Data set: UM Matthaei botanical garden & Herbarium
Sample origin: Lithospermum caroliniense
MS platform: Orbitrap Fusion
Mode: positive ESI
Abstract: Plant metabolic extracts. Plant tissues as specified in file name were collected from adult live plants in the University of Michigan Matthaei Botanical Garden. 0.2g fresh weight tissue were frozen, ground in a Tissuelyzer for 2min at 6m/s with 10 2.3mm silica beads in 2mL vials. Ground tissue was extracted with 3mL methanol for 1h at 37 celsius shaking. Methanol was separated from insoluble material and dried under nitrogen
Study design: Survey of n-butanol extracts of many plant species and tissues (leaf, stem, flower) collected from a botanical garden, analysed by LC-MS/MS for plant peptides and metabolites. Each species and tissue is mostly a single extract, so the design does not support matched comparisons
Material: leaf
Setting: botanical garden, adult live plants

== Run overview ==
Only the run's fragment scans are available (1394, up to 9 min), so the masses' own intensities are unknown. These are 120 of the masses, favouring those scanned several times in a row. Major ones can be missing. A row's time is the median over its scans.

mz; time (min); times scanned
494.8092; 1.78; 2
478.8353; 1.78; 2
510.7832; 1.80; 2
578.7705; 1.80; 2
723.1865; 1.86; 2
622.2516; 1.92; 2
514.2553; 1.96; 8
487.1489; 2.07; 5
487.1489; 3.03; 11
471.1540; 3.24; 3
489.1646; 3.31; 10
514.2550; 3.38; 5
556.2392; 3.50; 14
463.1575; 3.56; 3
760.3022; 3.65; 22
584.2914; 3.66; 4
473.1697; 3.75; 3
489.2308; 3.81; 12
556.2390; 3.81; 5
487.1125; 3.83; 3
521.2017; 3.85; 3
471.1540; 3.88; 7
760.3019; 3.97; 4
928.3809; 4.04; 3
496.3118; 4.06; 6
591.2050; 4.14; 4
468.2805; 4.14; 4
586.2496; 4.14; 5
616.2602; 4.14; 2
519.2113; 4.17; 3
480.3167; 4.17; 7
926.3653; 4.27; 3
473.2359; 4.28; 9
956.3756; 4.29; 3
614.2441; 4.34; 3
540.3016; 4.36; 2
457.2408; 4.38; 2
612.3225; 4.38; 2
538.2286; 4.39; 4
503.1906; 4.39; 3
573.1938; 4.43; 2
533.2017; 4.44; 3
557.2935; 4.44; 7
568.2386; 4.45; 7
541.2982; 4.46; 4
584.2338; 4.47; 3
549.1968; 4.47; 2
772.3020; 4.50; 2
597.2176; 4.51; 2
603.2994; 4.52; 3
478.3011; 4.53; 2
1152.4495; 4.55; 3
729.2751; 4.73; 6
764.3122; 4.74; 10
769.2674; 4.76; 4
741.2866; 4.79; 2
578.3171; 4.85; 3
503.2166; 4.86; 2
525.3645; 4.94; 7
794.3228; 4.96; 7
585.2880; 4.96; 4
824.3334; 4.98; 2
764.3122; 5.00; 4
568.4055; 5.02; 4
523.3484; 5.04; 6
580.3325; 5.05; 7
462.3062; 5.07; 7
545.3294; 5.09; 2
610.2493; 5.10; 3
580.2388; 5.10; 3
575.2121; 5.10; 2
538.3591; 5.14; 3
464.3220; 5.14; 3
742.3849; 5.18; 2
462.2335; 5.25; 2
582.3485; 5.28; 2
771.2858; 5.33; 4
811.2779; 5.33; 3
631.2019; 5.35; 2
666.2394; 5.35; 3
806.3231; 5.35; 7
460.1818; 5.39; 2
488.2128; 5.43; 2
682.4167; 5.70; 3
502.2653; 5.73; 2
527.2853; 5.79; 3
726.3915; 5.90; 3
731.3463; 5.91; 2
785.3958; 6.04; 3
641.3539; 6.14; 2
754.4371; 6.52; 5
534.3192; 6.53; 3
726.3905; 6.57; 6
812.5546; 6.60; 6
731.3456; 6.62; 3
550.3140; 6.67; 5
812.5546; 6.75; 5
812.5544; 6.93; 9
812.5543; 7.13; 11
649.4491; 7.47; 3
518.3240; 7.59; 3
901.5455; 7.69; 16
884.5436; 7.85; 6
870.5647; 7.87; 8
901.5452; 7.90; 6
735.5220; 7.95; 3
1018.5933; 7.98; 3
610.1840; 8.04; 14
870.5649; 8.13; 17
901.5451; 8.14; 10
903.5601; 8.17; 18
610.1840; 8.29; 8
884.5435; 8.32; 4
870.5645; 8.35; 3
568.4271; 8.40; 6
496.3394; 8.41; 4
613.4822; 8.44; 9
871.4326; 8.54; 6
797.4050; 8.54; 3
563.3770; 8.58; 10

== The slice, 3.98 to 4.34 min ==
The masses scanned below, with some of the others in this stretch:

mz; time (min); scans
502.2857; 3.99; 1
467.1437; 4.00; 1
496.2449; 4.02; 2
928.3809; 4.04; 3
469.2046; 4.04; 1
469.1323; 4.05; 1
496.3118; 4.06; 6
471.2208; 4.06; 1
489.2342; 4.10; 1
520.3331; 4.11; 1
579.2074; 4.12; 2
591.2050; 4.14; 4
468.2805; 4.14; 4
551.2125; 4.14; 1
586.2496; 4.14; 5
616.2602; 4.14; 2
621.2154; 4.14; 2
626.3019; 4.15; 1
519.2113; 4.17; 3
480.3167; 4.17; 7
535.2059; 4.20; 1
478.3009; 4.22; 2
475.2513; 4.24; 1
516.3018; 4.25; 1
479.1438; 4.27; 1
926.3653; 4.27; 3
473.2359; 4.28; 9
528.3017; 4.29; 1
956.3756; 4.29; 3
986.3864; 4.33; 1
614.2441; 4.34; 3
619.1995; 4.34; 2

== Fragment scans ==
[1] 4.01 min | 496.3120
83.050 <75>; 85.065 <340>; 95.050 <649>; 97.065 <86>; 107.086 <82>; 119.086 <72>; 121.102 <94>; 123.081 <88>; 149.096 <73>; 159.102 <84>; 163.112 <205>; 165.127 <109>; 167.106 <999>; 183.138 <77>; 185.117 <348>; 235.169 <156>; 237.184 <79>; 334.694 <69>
Candidate ion formulas, none certain: C23H46NO10+ 0.74. Top candidate: [M+NH4]+ of C23H42O10. Assuming C23H46NO10+: assigned product ions: 237.184 C15H25O2+, 235.169 C15H23O2+, 185.117 C10H17O3+, 183.138 C11H19O2+, 167.106 C10H15O2+, 165.127 C11H17O+, 163.112 C11H15O+, 159.102 C8H15O3+, 149.096 C10H13O+, 123.081 C8H11O+, 121.102 C9H13+, 119.086 C9H11+, 107.086 C8H11+, 97.065 C6H9O+, 95.050 C6H7O+, 85.065 C5H9O+, 83.050 C5H7O+. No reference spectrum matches.

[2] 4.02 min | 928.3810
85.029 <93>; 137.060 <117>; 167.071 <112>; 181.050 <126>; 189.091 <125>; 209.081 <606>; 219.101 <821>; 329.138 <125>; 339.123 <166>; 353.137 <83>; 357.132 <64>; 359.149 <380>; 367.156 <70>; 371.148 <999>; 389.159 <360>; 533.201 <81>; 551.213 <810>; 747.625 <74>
By mass alone: 167.071 C9H11O3+, 137.060 C8H9O2+. No formula scored well. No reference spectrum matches.

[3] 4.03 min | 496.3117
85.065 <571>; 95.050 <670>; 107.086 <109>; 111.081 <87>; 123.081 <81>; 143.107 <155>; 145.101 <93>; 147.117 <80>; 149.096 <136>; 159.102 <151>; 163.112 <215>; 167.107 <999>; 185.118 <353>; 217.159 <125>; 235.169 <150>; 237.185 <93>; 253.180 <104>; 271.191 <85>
Ion formula probably C23H46NO10+. This ion alone may not settle the call.
Peak formulas, by exact mass: 85.065: C5H9O+; 95.050: C6H7O+; 107.086: C8H11+; 111.081: C7H11O+; 123.081: C8H11O+; 143.107: C8H15O2+; 145.101: C11H13+; 147.117: C11H15+; 149.096: C10H13O+; 159.102: C8H15O3+; 163.112: C11H15O+; 167.107: C10H15O2+; 185.118: C10H17O3+; 217.159: C15H21O+; 235.169: C15H23O2+; 237.185: C15H25O2+; 253.180: C15H25O3+; 271.191: C15H27O4+

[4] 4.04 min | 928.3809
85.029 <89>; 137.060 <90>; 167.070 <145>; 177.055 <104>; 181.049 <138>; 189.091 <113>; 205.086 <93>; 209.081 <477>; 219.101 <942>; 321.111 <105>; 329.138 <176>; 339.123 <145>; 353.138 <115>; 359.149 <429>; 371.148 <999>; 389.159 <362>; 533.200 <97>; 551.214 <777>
By mass alone: 167.070 C9H11O3+, 137.060 C8H9O2+. No formula scored well. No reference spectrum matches.

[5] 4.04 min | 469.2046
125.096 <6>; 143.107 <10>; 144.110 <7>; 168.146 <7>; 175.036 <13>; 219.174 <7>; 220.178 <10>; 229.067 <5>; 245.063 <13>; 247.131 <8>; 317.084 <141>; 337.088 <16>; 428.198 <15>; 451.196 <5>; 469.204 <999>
C21H34NaO10+; most likely C21H34O10 as [M+Na]+. No structure assigned.
Peak formulas, by exact mass: 125.096: C8H13O+; 143.107: C8H15O2+; 175.036: C8H8NaO3+; 219.174: C15H23O+; 245.063: C8H14NaO7+; 247.131: C13H20NaO3+; 317.084: C11H18NaO9+; 469.204: C21H34NaO10+ (precursor)
Chance of each structure for C21H34O10 [M+Na]+: CC1(C)C2CCC(=COC3OC(COC4OCC(O)C(O)C4O)C(O)C(O)C3O)C1C2 (21%); CC1(C)C2C=C(COC3OC(COC4OCC(O)(CO)C4O)C(O)C(O)C3O)CC1C2 (6%); something else (73%)

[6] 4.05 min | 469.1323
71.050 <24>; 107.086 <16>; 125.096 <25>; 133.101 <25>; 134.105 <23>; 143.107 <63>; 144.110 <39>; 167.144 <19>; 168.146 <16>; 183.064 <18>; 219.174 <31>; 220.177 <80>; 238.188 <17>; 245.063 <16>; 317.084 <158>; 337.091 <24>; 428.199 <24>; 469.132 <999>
C19H26NaO12+; most likely C19H26O12 as [M+Na]+. No structure assigned. This scan alone may not settle the call.
Peak formulas, by exact mass: 71.050: C4H7O+; 107.086: C8H11+; 125.096: C8H13O+; 133.101: C10H13+; 143.107: C8H15O2+; 167.144: C11H19O+; 183.064: C9H11O4+; 219.174: C15H23O+; 245.063: C8H14NaO7+; 317.084: C11H18NaO9+; 337.091: C16H17O8+; 469.132: C19H26NaO12+ (precursor)

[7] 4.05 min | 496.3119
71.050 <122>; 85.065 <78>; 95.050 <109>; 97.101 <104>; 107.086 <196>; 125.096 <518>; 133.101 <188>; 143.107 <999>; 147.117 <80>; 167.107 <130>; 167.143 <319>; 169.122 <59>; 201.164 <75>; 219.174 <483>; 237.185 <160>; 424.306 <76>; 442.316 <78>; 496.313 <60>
Candidate ion formulas, none certain: C23H46NO10+ 0.68. Assuming C23H46NO10+: fragment formulas: 237.185 C15H25O2+, 219.174 C15H23O+, 201.164 C15H21+, 169.122 C10H17O2+, 167.143 C11H19O+, 167.107 C10H15O2+, 147.117 C11H15+, 143.107 C8H15O2+, 133.101 C10H13+, 125.096 C8H13O+, 107.086 C8H11+, 97.101 C7H13+, 95.050 C6H7O+, 85.065 C5H9O+, 71.050 C4H7O+. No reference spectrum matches.

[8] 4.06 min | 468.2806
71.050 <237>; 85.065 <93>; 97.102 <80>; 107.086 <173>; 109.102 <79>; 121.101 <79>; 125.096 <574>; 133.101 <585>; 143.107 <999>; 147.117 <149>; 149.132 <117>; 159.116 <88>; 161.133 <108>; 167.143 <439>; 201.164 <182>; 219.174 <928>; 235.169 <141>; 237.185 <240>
C21H42NO10+; most likely C21H38O10 as [M+NH4]+. No structure assigned. This scan alone may not settle the call.
Peak formulas, by exact mass: 71.050: C4H7O+; 85.065: C5H9O+; 97.102: C7H13+; 107.086: C8H11+; 109.102: C8H13+; 121.101: C9H13+; 125.096: C8H13O+; 133.101: C10H13+; 143.107: C8H15O2+; 147.117: C11H15+; 149.132: C11H17+; 159.116: C12H15+; 161.133: C12H17+; 167.143: C11H19O+; 201.164: C15H21+; 219.174: C15H23O+; 235.169: C15H23O2+; 237.185: C15H25O2+

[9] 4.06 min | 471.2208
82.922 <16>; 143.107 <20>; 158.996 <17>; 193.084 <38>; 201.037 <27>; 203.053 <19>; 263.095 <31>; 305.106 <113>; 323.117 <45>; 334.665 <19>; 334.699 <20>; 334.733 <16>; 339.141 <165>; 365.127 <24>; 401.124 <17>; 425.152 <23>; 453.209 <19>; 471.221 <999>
Composition C21H36NaO10+; not identified further. This scan alone may not settle the call.

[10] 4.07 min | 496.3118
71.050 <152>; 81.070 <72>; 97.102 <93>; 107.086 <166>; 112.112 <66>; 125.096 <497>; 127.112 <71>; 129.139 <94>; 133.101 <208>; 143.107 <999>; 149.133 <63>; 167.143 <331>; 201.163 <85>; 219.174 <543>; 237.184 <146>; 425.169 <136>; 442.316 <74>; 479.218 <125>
Ion formula probably C23H46NO10+. This ion alone may not settle the call.
Peak formulas, by exact mass: 71.050: C4H7O+; 81.070: C6H9+; 97.102: C7H13+; 107.086: C8H11+; 112.112: C7H14N+; 125.096: C8H13O+; 127.112: C8H15O+; 133.101: C10H13+; 143.107: C8H15O2+; 149.133: C11H17+; 167.143: C11H19O+; 201.163: C15H21+; 219.174: C15H23O+; 237.184: C15H25O2+

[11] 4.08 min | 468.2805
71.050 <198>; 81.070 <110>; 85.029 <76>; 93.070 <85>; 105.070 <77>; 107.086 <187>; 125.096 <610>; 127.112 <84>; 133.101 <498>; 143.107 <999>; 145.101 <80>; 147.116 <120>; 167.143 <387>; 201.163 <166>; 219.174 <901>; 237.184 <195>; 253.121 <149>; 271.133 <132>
C21H42NO10+; most likely C21H38O10 as [M+NH4]+. No structure assigned. This scan alone may not settle the call.
Peak formulas, by exact mass: 71.050: C4H7O+; 81.070: C6H9+; 85.029: C4H5O2+; 93.070: C7H9+; 105.070: C8H9+; 107.086: C8H11+; 125.096: C8H13O+; 127.112: C8H15O+; 133.101: C10H13+; 143.107: C8H15O2+; 145.101: C11H13+; 147.116: C11H15+; 167.143: C11H19O+; 201.163: C15H21+; 219.174: C15H23O+; 237.184: C15H25O2+

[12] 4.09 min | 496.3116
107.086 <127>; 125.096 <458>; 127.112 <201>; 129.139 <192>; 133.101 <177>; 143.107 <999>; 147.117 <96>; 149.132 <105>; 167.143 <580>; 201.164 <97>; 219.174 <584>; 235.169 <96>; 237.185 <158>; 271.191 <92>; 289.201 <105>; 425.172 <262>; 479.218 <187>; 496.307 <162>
Ion formula probably C23H46NO10+. This ion alone may not settle the call.
Peak formulas, by exact mass: 107.086: C8H11+; 125.096: C8H13O+; 127.112: C8H15O+; 133.101: C10H13+; 143.107: C8H15O2+; 147.117: C11H15+; 149.132: C11H17+; 167.143: C11H19O+; 201.164: C15H21+; 219.174: C15H23O+; 235.169: C15H23O2+; 237.185: C15H25O2+; 271.191: C15H27O4+; 289.201: C15H29O5+; 496.307: C23H46NO10+ (precursor)

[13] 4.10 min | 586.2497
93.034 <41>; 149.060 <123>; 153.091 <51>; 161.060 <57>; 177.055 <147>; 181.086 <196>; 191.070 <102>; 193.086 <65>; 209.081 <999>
Tentatively Citrusin B, COc1cc(C(O)C(CO)Oc2c(OC)cc(C=CCO)cc2OC)ccc1OC1OC(CO)C(O)C(O)C1O or a related isomer (C27H36O13, [M+NH4]+).
Peak formulas, by exact mass: 93.034: C6H5O+; 149.060: C9H9O2+; 153.091: C9H13O2+; 161.060: C10H9O2+; 177.055: C10H9O3+; 181.086: C10H13O3+; 191.070: C11H11O3+; 193.086: C11H13O3+; 209.081: C11H13O4+
Chance of each structure for C27H36O13 [M+NH4]+: Citrusin B, COc1cc(C(O)C(CO)Oc2c(OC)cc(C=CCO)cc2OC)ccc1OC1OC(CO)C(O)C(O)C1O (30%); Guaiacylglycerol beta-sinapyl ether 7-O-glucoside, COc1cc(C(OC2OC(CO)C(O)C(O)C2O)C(CO)Oc2c(OC)cc(C=CCO)cc2OC)ccc1O (11%); COc1cc(C(O)C(CO)Oc2c(OC)cc(C=CCOC3OC(CO)C(O)C(O)C3O)cc2OC)ccc1O (3%); something else (56%)

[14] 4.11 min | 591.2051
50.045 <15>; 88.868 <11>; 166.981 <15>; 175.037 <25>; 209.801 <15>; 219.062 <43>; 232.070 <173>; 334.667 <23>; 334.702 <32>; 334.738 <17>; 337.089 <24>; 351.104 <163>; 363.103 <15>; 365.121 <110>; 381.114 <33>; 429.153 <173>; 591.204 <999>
Comes out with scan 13, and together they fit one molecule, C27H36O13, as [M+NH4]+ there and [M+Na]+ here. Tentatively Citrusin B, COc1cc(C(O)C(CO)Oc2c(OC)cc(C=CCO)cc2OC)ccc1OC1OC(CO)C(O)C(O)C1O or a related isomer (C27H36O13, [M+Na]+). Class: Lignan glycosides.
Peak formulas, by exact mass: 175.037: C8H8NaO3+; 219.062: C10H12NaO4+; 232.070: C11H13NaO4+•; 337.089: C14H18NaO8+; 351.104: C15H20NaO8+; 365.121: C16H22NaO8+; 429.153: C21H26NaO8+; 591.204: C27H36NaO13+ (precursor)

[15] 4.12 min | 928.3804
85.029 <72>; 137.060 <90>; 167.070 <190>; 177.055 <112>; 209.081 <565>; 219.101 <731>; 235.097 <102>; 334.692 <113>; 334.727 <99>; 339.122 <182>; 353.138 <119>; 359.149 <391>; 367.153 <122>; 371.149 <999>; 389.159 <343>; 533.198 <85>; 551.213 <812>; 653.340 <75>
By mass alone: 167.070 C9H11O3+, 137.060 C8H9O2+. No formula scored well. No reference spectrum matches.

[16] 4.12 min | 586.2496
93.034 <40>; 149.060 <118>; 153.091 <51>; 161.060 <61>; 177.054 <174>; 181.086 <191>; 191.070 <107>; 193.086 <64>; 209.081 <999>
Tentatively Citrusin B, COc1cc(C(O)C(CO)Oc2c(OC)cc(C=CCO)cc2OC)ccc1OC1OC(CO)C(O)C(O)C1O or a related isomer (C27H36O13, [M+NH4]+).
Peak formulas, by exact mass: 149.060: C9H9O2+; 153.091: C9H13O2+; 161.060: C10H9O2+; 177.054: C10H9O3+; 181.086: C10H13O3+; 191.070: C11H11O3+; 193.086: C11H13O3+; 209.081: C11H13O4+
Chance of each structure for C27H36O13 [M+NH4]+: Citrusin B, COc1cc(C(O)C(CO)Oc2c(OC)cc(C=CCO)cc2OC)ccc1OC1OC(CO)C(O)C(O)C1O (30%); Guaiacylglycerol beta-sinapyl ether 7-O-glucoside, COc1cc(C(OC2OC(CO)C(O)C(O)C2O)C(CO)Oc2c(OC)cc(C=CCO)cc2OC)ccc1O (11%); COc1cc(C(O)C(CO)Oc2c(OC)cc(C=CCOC3OC(CO)C(O)C(O)C3O)cc2OC)ccc1O (3%); something else (56%)

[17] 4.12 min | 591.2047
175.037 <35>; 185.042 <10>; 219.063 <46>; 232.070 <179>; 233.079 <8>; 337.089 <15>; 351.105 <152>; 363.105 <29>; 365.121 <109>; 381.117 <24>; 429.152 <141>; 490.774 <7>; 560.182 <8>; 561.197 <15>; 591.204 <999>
Elutes with scan 13, and the two masses fit one molecule, C27H36O13, as [M+NH4]+ there and [M+Na]+ here. Tentatively Citrusin B, COc1cc(C(O)C(CO)Oc2c(OC)cc(C=CCO)cc2OC)ccc1OC1OC(CO)C(O)C(O)C1O or a related isomer (C27H36O13, [M+Na]+).
Peak formulas, by exact mass: 175.037: C8H8NaO3+; 185.042: C6H10NaO5+; 219.063: C10H12NaO4+; 232.070: C11H13NaO4+•; 233.079: C11H14NaO4+; 337.089: C14H18NaO8+; 351.105: C15H20NaO8+; 363.105: C16H20NaO8+; 365.121: C16H22NaO8+; 381.117: C18H21O9+; 429.152: C21H26NaO8+; 591.204: C27H36NaO13+ (precursor)

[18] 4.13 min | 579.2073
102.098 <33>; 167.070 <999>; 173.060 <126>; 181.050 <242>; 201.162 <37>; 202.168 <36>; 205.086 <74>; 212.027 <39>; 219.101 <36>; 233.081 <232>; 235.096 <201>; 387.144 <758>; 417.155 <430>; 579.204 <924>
Composition C28H35O13+; not identified further.
Peak formulas, by exact mass: 167.070: C9H11O3+; 173.060: C11H9O2+; 181.050: C9H9O4+; 205.086: C12H13O3+; 233.081: C13H13O4+; 235.096: C13H15O4+; 387.144: C21H23O7+; 417.155: C22H25O8+; 579.204: C28H35O13+ (precursor)
Chance of each structure for C28H36O14 [M+H-H2O]+: COc1cc(C2OCC3(OC4OC(CO)C(O)C(O)C4O)C(c4cc(OC)c(O)c(OC)c4)OCC23)cc(OC)c1O (15%); something else (85%)

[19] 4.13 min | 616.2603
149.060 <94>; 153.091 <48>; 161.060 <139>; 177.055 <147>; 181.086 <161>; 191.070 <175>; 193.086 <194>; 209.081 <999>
Tentatively COc1cc(C=CCO)cc(OC)c1OC(CO)C(O)c1cc(OC)c(OC2OC(CO)C(O)C(O)C2O)c(OC)c1 or a related isomer (C28H38O14, [M+NH4]+).
Peak formulas, by exact mass: 149.060: C9H9O2+; 153.091: C9H13O2+; 161.060: C10H9O2+; 177.055: C10H9O3+; 181.086: C10H13O3+; 191.070: C11H11O3+; 193.086: C11H13O3+; 209.081: C11H13O4+
Chance of each structure for C28H38O14 [M+NH4]+: COc1cc(C=CCO)cc(OC)c1OC(CO)C(O)c1cc(OC)c(OC2OC(CO)C(O)C(O)C2O)c(OC)c1 (11%); COc1cc(C(O)C(COC2OC(CO)C(O)C(O)C2O)Oc2c(OC)cc(C=CCO)cc2OC)cc(OC)c1O (9%); COc1cc(C(O)C(CO)Oc2c(OC)cc(C=CCOC3OC(CO)C(O)C(O)C3O)cc2OC)cc(OC)c1O (4%); COc1cc(C(O)C(COC2C(O)OC(CO)C(O)C2O)Oc2c(OC)cc(C=CCO)cc2OC)cc(OC)c1O (3%); something else (73%)

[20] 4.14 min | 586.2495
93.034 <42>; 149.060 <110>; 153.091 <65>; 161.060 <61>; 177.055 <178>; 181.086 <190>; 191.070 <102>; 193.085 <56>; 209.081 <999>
Tentatively Citrusin B, COc1cc(C(O)C(CO)Oc2c(OC)cc(C=CCO)cc2OC)ccc1OC1OC(CO)C(O)C(O)C1O or a related isomer (C27H36O13, [M+NH4]+).
Peak formulas, by exact mass: 93.034: C6H5O+; 149.060: C9H9O2+; 153.091: C9H13O2+; 161.060: C10H9O2+; 177.055: C10H9O3+; 181.086: C10H13O3+; 191.070: C11H11O3+; 193.085: C11H13O3+; 209.081: C11H13O4+
Chance of each structure for C27H36O13 [M+NH4]+: Citrusin B, COc1cc(C(O)C(CO)Oc2c(OC)cc(C=CCO)cc2OC)ccc1OC1OC(CO)C(O)C(O)C1O (30%); Guaiacylglycerol beta-sinapyl ether 7-O-glucoside, COc1cc(C(OC2OC(CO)C(O)C(O)C2O)C(CO)Oc2c(OC)cc(C=CCO)cc2OC)ccc1O (11%); COc1cc(C(O)C(CO)Oc2c(OC)cc(C=CCOC3OC(CO)C(O)C(O)C3O)cc2OC)ccc1O (3%); something else (56%)

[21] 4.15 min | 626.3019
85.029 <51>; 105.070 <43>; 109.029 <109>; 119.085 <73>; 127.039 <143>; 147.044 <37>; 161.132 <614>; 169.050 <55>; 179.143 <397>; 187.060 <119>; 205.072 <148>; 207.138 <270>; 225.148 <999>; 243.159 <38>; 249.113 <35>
Ion formula probably C27H48NO15+.
Peak formulas, by exact mass: 85.029: C4H5O2+; 105.070: C8H9+; 109.029: C6H5O2+; 119.085: C9H11+; 127.039: C6H7O3+; 161.132: C12H17+; 169.050: C8H9O4+; 179.143: C12H19O+; 187.060: C8H11O5+; 207.138: C13H19O2+; 225.148: C13H21O3+

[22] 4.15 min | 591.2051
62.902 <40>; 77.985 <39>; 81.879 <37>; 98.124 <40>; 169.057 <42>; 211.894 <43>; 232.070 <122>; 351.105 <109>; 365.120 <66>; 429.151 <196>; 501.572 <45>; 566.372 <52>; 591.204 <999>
Appears at about the same time as scan 13, and the two masses fit one molecule, C27H36O13, as [M+NH4]+ there and [M+Na]+ here. The ion is then C27H36NaO13+.
Peak formulas, by exact mass: 232.070: C11H13NaO4+•; 351.105: C15H20NaO8+; 365.120: C16H22NaO8+; 429.151: C21H26NaO8+; 591.204: C27H36NaO13+ (precursor)

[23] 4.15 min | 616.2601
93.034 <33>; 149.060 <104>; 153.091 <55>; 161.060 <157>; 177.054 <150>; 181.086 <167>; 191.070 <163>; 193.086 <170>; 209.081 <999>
Tentatively COc1cc(C=CCO)cc(OC)c1OC(CO)C(O)c1cc(OC)c(OC2OC(CO)C(O)C(O)C2O)c(OC)c1 or a related isomer (C28H38O14, [M+NH4]+).
Peak formulas, by exact mass: 149.060: C9H9O2+; 153.091: C9H13O2+; 161.060: C10H9O2+; 177.054: C10H9O3+; 181.086: C10H13O3+; 191.070: C11H11O3+; 193.086: C11H13O3+; 209.081: C11H13O4+
Chance of each structure for C28H38O14 [M+NH4]+: COc1cc(C=CCO)cc(OC)c1OC(CO)C(O)c1cc(OC)c(OC2OC(CO)C(O)C(O)C2O)c(OC)c1 (11%); COc1cc(C(O)C(COC2OC(CO)C(O)C(O)C2O)Oc2c(OC)cc(C=CCO)cc2OC)cc(OC)c1O (9%); COc1cc(C(O)C(CO)Oc2c(OC)cc(C=CCOC3OC(CO)C(O)C(O)C3O)cc2OC)cc(OC)c1O (4%); COc1cc(C(O)C(COC2C(O)OC(CO)C(O)C2O)Oc2c(OC)cc(C=CCO)cc2OC)cc(OC)c1O (3%); something else (73%)

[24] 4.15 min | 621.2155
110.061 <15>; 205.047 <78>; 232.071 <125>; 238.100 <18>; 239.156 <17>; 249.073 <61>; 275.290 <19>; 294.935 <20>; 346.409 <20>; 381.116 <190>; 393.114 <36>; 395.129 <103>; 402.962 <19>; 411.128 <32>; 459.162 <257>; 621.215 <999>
Appears at about the same time as scan 19, and the two masses fit one molecule, C28H38O14, as [M+NH4]+ there and [M+Na]+ here. That would make the ion C28H38NaO14+.
Peak formulas, by exact mass: 205.047: C9H10NaO4+; 232.071: C11H13NaO4+•; 249.073: C11H14NaO5+; 381.116: C16H22NaO9+; 411.128: C19H23O10+; 459.162: C22H28NaO9+; 621.215: C28H38NaO14+ (precursor)

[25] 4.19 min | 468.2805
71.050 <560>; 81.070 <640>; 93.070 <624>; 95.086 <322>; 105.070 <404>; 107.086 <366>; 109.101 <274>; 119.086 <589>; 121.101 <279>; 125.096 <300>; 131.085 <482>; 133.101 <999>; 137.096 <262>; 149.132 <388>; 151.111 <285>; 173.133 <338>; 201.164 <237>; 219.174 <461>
C21H42NO10+; most likely C21H38O10 as [M+NH4]+. No structure assigned.
Peak formulas, by exact mass: 71.050: C4H7O+; 81.070: C6H9+; 93.070: C7H9+; 95.086: C7H11+; 105.070: C8H9+; 107.086: C8H11+; 109.101: C8H13+; 119.086: C9H11+; 121.101: C9H13+; 125.096: C8H13O+; 131.085: C10H11+; 133.101: C10H13+; 137.096: C9H13O+; 149.132: C11H17+; 151.111: C10H15O+; 173.133: C13H17+; 201.164: C15H21+; 219.174: C15H23O+

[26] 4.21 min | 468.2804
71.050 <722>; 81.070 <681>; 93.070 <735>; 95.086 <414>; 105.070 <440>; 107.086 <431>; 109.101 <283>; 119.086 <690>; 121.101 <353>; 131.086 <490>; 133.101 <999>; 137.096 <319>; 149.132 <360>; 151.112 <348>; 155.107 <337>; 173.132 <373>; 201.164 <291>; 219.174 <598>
C21H42NO10+; most likely C21H38O10 as [M+NH4]+. No structure assigned.
Peak formulas, by exact mass: 71.050: C4H7O+; 81.070: C6H9+; 93.070: C7H9+; 95.086: C7H11+; 105.070: C8H9+; 107.086: C8H11+; 109.101: C8H13+; 119.086: C9H11+; 121.101: C9H13+; 131.086: C10H11+; 133.101: C10H13+; 137.096: C9H13O+; 149.132: C11H17+; 151.112: C10H15O+; 155.107: C9H15O2+; 173.132: C13H17+; 201.164: C15H21+; 219.174: C15H23O+

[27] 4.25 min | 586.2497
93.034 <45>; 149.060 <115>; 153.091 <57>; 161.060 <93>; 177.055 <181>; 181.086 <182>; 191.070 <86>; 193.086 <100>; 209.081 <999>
Tentatively Citrusin B, COc1cc(C(O)C(CO)Oc2c(OC)cc(C=CCO)cc2OC)ccc1OC1OC(CO)C(O)C(O)C1O or a related isomer (C27H36O13, [M+NH4]+).
Peak formulas, by exact mass: 93.034: C6H5O+; 149.060: C9H9O2+; 153.091: C9H13O2+; 161.060: C10H9O2+; 177.055: C10H9O3+; 181.086: C10H13O3+; 191.070: C11H11O3+; 193.086: C11H13O3+; 209.081: C11H13O4+
Chance of each structure for C27H36O13 [M+NH4]+: Citrusin B, COc1cc(C(O)C(CO)Oc2c(OC)cc(C=CCO)cc2OC)ccc1OC1OC(CO)C(O)C(O)C1O (30%); Guaiacylglycerol beta-sinapyl ether 7-O-glucoside, COc1cc(C(OC2OC(CO)C(O)C(O)C2O)C(CO)Oc2c(OC)cc(C=CCO)cc2OC)ccc1O (11%); COc1cc(C(O)C(CO)Oc2c(OC)cc(C=CCOC3OC(CO)C(O)C(O)C3O)cc2OC)ccc1O (3%); something else (56%)

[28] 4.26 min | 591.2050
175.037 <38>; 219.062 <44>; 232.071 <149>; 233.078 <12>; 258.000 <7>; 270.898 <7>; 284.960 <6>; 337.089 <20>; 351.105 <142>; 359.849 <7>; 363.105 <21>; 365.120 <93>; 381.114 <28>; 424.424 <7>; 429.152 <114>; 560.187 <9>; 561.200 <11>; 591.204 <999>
Appears at about the same time as scan 13, and the two masses fit one molecule, C27H36O13, as [M+NH4]+ there and [M+Na]+ here. Tentatively Citrusin B, COc1cc(C(O)C(CO)Oc2c(OC)cc(C=CCO)cc2OC)ccc1OC1OC(CO)C(O)C(O)C1O or a related isomer (C27H36O13, [M+Na]+).
Peak formulas, by exact mass: 175.037: C8H8NaO3+; 219.062: C10H12NaO4+; 232.071: C11H13NaO4+•; 233.078: C11H14NaO4+; 337.089: C14H18NaO8+; 351.105: C15H20NaO8+; 363.105: C16H20NaO8+; 365.120: C16H22NaO8+; 429.152: C21H26NaO8+; 591.204: C27H36NaO13+ (precursor)

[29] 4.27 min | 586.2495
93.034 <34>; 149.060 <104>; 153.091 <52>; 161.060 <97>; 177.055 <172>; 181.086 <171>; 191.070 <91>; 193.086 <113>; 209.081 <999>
Tentatively Citrusin B, COc1cc(C(O)C(CO)Oc2c(OC)cc(C=CCO)cc2OC)ccc1OC1OC(CO)C(O)C(O)C1O or a related isomer (C27H36O13, [M+NH4]+).
Peak formulas, by exact mass: 149.060: C9H9O2+; 153.091: C9H13O2+; 161.060: C10H9O2+; 177.055: C10H9O3+; 181.086: C10H13O3+; 191.070: C11H11O3+; 193.086: C11H13O3+; 209.081: C11H13O4+
Chance of each structure for C27H36O13 [M+NH4]+: Citrusin B, COc1cc(C(O)C(CO)Oc2c(OC)cc(C=CCO)cc2OC)ccc1OC1OC(CO)C(O)C(O)C1O (30%); Guaiacylglycerol beta-sinapyl ether 7-O-glucoside, COc1cc(C(OC2OC(CO)C(O)C(O)C2O)C(CO)Oc2c(OC)cc(C=CCO)cc2OC)ccc1O (11%); COc1cc(C(O)C(CO)Oc2c(OC)cc(C=CCOC3OC(CO)C(O)C(O)C3O)cc2OC)ccc1O (3%); something else (56%)

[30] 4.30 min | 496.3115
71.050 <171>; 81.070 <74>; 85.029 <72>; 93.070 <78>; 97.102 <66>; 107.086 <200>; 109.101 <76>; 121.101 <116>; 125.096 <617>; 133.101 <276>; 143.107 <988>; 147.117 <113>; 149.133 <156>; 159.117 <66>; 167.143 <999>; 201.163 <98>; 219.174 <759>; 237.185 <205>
Ion formula probably C23H46NO10+. This ion alone may not settle the call.
Peak formulas, by exact mass: 71.050: C4H7O+; 81.070: C6H9+; 85.029: C4H5O2+; 93.070: C7H9+; 97.102: C7H13+; 107.086: C8H11+; 109.101: C8H13+; 121.101: C9H13+; 125.096: C8H13O+; 133.101: C10H13+; 143.107: C8H15O2+; 147.117: C11H15+; 149.133: C11H17+; 159.117: C12H15+; 167.143: C11H19O+; 201.163: C15H21+; 219.174: C15H23O+; 237.185: C15H25O2+

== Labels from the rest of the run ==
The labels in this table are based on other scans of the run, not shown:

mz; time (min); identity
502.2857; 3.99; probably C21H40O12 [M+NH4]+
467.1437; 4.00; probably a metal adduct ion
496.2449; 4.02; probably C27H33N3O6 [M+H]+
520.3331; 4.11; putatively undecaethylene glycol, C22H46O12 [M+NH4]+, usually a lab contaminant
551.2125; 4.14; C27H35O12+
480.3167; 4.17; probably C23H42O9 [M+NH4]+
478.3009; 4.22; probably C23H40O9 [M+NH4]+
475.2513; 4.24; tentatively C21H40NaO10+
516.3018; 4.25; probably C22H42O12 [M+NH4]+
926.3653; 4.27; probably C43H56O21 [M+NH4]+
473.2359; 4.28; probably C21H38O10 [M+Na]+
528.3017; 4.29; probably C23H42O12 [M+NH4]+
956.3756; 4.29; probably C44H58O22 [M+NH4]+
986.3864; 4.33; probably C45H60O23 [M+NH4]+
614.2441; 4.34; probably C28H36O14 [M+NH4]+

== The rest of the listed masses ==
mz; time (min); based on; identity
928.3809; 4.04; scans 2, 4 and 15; unknown
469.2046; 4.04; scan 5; probably C21H34O10 [M+Na]+
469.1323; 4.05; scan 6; probably C19H26O12 [M+Na]+
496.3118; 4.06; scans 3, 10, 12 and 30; tentatively C23H46NO10+
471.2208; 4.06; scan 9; probably C21H36NaO10+
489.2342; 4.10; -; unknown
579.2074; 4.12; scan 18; C28H35O13+
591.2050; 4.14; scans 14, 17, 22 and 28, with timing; probably [M+Na]+ of the molecule that gives 586.2496 (tentatively Citrusin B or an isomer)
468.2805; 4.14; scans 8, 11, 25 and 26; probably C21H38O10 [M+NH4]+
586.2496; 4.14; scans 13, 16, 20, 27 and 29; tentatively Citrusin B or an isomer, C27H36O13 [M+NH4]+
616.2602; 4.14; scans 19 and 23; tentatively COc1cc(C=CCO)cc(OC)c1OC(CO)C(O)c1cc(OC)c(OC2OC(CO)C(O)C(O)C2O)c(OC)c1 or an isomer, C28H38O14 [M+NH4]+
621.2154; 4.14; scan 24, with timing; probably [M+Na]+ of the molecule that gives 616.2602 (C28H38O14)
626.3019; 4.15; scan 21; tentatively C27H48NO15+
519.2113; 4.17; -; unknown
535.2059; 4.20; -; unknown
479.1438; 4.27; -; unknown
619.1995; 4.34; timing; probably [M+Na]+ of the molecule that gives 614.2441 (C28H36O14)

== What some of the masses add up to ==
- At 4.14 min, 2 masses probably come from one molecule, tentatively Citrusin B or an isomer (C27H36O13): 586.2496 [M+NH4]+ and 591.2050 [M+Na]+.
- At 4.14 min, 2 masses probably come from one molecule, tentatively COc1cc(C=CCO)cc(OC)c1OC(CO)C(O)c1cc(OC)c(OC2OC(CO)C(O)C(O)C2O)c(OC)c1 or an isomer (C28H38O14): 616.2602 [M+NH4]+ and 621.2154 [M+Na]+.
- At 4.34 min, 2 masses probably come from one molecule, C28H36O14: 614.2441 [M+NH4]+ and 619.1995 [M+Na]+.